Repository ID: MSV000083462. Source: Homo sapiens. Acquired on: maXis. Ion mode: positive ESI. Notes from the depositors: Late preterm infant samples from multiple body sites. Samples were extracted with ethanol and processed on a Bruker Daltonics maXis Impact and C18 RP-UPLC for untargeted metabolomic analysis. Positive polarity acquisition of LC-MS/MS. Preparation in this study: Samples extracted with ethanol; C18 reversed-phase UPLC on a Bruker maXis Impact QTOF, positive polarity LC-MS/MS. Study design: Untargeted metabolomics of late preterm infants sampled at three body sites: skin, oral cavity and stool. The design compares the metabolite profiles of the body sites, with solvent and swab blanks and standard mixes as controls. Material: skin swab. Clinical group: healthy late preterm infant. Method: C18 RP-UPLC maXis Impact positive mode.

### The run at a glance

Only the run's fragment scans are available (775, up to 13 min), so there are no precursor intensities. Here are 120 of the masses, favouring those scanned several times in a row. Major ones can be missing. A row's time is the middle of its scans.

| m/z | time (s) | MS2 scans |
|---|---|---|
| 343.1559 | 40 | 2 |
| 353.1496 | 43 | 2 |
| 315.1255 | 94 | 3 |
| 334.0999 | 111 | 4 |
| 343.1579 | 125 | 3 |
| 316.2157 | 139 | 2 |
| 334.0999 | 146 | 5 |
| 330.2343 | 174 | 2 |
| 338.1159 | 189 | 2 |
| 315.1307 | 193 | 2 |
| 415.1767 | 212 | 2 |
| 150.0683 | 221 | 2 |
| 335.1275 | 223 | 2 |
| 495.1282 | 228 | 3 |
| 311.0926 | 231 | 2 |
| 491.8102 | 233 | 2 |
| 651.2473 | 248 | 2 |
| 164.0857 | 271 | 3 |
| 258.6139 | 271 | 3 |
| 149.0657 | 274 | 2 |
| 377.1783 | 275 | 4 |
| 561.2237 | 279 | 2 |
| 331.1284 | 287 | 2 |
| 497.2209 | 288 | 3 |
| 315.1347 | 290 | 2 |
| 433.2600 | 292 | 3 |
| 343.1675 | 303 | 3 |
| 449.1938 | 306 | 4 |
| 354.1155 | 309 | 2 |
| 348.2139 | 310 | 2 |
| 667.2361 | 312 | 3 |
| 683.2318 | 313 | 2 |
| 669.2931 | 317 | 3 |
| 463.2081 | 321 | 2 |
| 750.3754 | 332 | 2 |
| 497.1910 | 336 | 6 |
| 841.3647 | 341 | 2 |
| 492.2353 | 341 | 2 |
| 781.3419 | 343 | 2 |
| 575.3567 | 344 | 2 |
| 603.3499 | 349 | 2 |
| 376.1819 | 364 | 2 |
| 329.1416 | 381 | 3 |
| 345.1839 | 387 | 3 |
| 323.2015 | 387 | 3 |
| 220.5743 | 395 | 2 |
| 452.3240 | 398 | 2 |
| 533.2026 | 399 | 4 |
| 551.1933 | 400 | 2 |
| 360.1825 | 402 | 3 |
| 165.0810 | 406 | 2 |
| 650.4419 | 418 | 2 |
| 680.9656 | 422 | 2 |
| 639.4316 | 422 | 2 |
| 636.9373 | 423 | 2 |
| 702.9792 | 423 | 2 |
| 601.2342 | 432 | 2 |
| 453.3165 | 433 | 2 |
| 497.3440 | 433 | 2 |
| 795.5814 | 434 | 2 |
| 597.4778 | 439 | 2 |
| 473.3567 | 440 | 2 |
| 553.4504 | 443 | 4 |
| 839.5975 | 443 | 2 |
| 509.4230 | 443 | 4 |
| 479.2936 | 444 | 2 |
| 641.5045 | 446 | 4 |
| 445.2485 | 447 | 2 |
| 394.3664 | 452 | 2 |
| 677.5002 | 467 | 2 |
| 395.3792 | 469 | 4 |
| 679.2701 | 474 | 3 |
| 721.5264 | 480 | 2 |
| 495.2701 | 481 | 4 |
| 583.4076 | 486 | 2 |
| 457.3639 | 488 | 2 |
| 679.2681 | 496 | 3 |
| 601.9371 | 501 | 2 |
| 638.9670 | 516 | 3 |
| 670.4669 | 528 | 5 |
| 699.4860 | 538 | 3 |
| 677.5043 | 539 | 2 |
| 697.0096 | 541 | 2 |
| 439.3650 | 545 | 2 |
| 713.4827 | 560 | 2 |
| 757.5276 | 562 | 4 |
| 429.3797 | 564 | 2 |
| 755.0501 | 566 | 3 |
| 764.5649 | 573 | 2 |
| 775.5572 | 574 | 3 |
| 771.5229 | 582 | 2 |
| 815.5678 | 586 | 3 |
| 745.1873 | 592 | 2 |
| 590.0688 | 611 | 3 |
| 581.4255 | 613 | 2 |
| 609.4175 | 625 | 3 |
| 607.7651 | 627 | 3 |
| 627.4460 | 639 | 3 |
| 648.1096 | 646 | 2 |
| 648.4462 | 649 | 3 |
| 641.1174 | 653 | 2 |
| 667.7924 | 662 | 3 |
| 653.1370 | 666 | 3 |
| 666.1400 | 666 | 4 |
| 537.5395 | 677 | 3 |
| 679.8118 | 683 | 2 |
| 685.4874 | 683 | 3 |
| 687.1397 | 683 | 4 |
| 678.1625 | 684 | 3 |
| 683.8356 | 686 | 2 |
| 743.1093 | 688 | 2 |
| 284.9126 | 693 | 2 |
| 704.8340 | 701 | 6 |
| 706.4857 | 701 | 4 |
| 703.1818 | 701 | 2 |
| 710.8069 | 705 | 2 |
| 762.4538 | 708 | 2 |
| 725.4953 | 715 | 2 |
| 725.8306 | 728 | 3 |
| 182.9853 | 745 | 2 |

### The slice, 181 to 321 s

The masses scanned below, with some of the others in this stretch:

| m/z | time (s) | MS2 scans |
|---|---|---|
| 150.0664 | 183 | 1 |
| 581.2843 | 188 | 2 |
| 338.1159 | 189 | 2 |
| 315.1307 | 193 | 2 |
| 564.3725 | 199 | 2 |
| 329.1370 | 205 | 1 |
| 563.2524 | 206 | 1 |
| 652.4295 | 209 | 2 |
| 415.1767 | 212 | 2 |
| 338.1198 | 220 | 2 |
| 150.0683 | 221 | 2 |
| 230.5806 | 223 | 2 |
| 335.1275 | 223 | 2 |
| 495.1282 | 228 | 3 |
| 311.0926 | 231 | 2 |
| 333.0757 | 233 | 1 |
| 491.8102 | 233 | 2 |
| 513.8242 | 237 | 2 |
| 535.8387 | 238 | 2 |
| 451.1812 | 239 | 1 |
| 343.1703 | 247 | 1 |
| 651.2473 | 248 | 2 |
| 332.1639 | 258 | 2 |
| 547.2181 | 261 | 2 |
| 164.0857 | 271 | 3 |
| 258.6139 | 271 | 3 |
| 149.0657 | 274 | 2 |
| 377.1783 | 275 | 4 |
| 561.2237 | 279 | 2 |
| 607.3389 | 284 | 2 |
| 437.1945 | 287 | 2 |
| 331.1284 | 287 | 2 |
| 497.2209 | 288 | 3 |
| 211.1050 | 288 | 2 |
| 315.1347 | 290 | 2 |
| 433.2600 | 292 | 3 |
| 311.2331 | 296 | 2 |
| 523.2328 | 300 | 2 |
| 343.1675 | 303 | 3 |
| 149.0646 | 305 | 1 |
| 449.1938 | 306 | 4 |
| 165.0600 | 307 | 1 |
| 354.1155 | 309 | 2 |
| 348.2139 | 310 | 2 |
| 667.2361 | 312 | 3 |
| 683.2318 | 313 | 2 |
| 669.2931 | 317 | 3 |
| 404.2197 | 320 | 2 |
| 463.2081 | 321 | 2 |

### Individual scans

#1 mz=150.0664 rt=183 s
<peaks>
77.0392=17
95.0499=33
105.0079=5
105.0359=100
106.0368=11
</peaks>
Likely formula C7H7N3O ([M+H]+, ion C7H8N3O+). Much of the strong signal is not assigned to this ion.

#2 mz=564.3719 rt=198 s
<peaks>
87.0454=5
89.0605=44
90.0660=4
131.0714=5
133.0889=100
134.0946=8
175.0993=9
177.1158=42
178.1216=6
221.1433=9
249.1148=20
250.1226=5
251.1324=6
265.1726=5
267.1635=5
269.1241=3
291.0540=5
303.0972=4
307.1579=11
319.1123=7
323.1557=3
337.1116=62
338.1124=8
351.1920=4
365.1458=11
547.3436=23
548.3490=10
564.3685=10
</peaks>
Losses from the precursor: NH3 to 547.3436. Small ions: 89.0605 C4H9O2+. Often a marker: 89.0605 (polyethylene glycol unit); isomers are possible.

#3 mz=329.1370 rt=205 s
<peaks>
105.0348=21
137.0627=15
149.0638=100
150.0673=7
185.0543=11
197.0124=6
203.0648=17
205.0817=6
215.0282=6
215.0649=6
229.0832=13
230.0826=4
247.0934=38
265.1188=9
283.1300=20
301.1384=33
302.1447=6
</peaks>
Ion formula probably C19H21O5+. A better scan would help confirm this. Much of the strong signal is not assigned to this ion.

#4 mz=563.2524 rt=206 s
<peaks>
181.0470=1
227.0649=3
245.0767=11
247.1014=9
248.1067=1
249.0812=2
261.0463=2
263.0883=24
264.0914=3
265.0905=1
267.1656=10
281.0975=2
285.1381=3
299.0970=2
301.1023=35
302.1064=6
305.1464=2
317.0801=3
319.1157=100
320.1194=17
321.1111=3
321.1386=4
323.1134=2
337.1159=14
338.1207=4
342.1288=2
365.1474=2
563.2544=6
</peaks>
Formula candidates: C26H45O9P2+, score 0.13.

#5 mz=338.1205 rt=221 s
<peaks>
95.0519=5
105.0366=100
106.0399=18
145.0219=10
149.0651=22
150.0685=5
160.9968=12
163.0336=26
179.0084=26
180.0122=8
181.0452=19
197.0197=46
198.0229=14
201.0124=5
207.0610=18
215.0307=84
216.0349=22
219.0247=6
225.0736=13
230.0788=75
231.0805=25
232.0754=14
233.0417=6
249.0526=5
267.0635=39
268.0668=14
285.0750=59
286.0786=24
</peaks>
Formula candidates: C12H24N3O4S2+, score 0.10.

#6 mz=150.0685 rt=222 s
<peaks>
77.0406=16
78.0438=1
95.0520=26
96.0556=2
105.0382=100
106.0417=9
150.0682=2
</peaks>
Formula candidates: C4H12N3OS+, score 0.10.

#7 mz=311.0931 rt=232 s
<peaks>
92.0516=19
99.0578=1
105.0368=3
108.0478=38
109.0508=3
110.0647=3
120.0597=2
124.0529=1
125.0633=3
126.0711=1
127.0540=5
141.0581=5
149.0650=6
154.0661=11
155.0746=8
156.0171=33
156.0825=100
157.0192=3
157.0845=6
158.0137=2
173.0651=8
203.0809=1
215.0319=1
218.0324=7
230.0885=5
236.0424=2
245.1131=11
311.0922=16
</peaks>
Unknown.

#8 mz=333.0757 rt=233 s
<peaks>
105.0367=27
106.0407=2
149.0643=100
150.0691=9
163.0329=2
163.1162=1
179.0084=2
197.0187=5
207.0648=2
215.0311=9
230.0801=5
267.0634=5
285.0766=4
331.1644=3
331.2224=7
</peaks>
Formula candidates: C12H17N2O7S+, score 0.33.

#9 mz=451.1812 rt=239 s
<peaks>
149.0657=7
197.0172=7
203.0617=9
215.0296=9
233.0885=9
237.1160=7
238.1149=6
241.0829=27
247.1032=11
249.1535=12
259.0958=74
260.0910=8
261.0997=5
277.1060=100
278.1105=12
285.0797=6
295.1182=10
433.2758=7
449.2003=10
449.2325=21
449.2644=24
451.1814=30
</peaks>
Ion formula probably C21H32NaO7S+. This ion alone may not settle the call. Confidence 0.64.
Assigned peaks: m/z 215.0296 C10H8NaO4+; m/z 237.1160 C10H21O4S+; m/z 241.0829 C13H14NaO3+; m/z 247.1032 C11H19O4S+; m/z 249.1535 C12H25O3S+; m/z 451.1814 precursor

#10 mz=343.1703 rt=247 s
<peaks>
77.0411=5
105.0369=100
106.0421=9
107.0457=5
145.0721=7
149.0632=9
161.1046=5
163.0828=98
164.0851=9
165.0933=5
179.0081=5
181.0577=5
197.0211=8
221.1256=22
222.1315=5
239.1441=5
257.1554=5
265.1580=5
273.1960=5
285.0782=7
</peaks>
Ion formula probably C24H23O2+. Possibly formed in the source. Much of the strong signal is not assigned to this ion.

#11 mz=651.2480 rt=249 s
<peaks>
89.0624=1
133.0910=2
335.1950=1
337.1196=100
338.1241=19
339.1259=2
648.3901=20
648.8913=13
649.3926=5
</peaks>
Ion formula probably C32H46Cl2NaO8+. This ion alone may not settle the call. Confidence 0.61.

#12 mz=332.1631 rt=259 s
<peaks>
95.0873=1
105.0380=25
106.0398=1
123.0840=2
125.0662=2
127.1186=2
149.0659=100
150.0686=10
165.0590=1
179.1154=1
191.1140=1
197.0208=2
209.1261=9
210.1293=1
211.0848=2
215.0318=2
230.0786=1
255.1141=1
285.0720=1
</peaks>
Composition C16H27ClNO4+; not identified further. A better scan would help confirm this. Much of the strong signal is not assigned to this ion.

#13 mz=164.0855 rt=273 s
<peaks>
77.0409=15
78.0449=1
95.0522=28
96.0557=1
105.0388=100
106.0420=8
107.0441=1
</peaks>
Formula candidates: C5H14N3OS+, score 0.50. Top candidate: [M+H]+ of C5H13N3OS. Assuming C5H14N3OS+: assigned ions: 105.0388 C4H9OS+, 77.0409 C3H9S+.

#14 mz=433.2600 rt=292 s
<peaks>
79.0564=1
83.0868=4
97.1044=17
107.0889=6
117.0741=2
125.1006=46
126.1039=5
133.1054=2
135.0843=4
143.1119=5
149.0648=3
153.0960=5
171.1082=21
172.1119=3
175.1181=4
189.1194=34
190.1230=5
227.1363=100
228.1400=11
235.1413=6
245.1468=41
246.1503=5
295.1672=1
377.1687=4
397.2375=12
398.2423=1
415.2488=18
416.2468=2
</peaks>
Losses from the precursor: H2O to 415.2488, 2 H2O to 397.2375.

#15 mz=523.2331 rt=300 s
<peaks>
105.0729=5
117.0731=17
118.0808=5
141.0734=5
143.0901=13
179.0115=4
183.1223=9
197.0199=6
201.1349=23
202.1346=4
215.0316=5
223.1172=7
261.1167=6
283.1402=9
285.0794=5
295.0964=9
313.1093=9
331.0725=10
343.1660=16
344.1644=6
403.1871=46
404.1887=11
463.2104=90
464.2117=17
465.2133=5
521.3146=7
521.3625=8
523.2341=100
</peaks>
Losses from the precursor: C2H4O2 to 463.2104, C6H12O6 to 343.1660.

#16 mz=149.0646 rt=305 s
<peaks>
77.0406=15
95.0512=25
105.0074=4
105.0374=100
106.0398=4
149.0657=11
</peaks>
Formula candidates: C6H13O2S+, score 0.13.

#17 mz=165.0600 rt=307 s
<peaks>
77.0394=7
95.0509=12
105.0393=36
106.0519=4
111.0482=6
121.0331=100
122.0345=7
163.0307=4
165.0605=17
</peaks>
Losses from the precursor: C2H4O2 to 105.0393.

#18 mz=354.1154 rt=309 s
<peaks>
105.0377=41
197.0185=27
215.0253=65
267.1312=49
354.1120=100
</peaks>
Likely metal adduct ion. A better scan would help confirm this. Confidence 0.71.

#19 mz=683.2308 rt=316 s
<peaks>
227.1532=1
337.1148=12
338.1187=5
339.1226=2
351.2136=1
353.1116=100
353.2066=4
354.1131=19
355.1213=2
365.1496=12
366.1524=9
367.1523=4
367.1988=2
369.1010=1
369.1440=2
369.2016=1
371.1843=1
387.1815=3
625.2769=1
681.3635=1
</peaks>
Formula candidates: C30H39N2O16+, score 0.09.

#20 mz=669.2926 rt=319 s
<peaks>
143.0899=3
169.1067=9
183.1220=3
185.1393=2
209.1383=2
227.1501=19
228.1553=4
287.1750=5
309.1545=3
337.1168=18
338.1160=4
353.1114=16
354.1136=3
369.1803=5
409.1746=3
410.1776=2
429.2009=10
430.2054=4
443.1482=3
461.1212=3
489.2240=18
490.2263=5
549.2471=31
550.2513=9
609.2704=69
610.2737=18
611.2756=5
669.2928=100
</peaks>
Losses from the precursor: C2H4O2 to 609.2704, C6H12O6 to 489.2240.

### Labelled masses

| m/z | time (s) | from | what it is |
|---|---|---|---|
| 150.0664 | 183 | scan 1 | probably C7H7N3O [M+H]+ (the spectrum may be mixed) |
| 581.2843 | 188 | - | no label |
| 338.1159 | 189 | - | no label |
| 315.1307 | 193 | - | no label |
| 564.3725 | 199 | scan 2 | no label |
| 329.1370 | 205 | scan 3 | tentatively C19H21O5+ (the spectrum may be mixed) |
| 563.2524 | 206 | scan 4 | no label |
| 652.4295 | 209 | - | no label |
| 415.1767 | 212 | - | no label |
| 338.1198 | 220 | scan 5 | no label |
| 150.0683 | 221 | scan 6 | no label |
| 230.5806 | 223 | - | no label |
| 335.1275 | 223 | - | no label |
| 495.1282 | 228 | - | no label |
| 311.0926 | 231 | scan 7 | no label |
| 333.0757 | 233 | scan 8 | no label |
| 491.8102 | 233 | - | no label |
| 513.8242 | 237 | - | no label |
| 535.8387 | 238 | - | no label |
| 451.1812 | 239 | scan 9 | tentatively C21H32NaO7S+ |
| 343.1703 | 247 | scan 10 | tentatively C24H23O2+ (the spectrum may be mixed) |
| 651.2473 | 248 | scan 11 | tentatively C32H46Cl2NaO8+ |
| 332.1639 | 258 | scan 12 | probably C16H27ClNO4+ (the spectrum may be mixed) |
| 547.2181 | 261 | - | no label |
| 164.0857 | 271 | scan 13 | no label |
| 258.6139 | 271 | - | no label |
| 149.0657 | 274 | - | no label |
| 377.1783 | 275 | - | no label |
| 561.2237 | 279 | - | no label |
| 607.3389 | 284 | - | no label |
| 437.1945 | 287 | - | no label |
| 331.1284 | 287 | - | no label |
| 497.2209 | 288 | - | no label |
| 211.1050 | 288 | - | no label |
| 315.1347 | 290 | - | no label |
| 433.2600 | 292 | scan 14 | no label |
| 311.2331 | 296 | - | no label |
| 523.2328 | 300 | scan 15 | no label |
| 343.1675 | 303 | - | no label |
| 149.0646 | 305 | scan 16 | no label |
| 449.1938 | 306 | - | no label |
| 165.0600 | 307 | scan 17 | no label |
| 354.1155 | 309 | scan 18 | probably a metal adduct ion |
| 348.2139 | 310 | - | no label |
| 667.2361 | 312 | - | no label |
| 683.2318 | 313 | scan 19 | no label |
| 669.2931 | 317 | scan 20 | no label |
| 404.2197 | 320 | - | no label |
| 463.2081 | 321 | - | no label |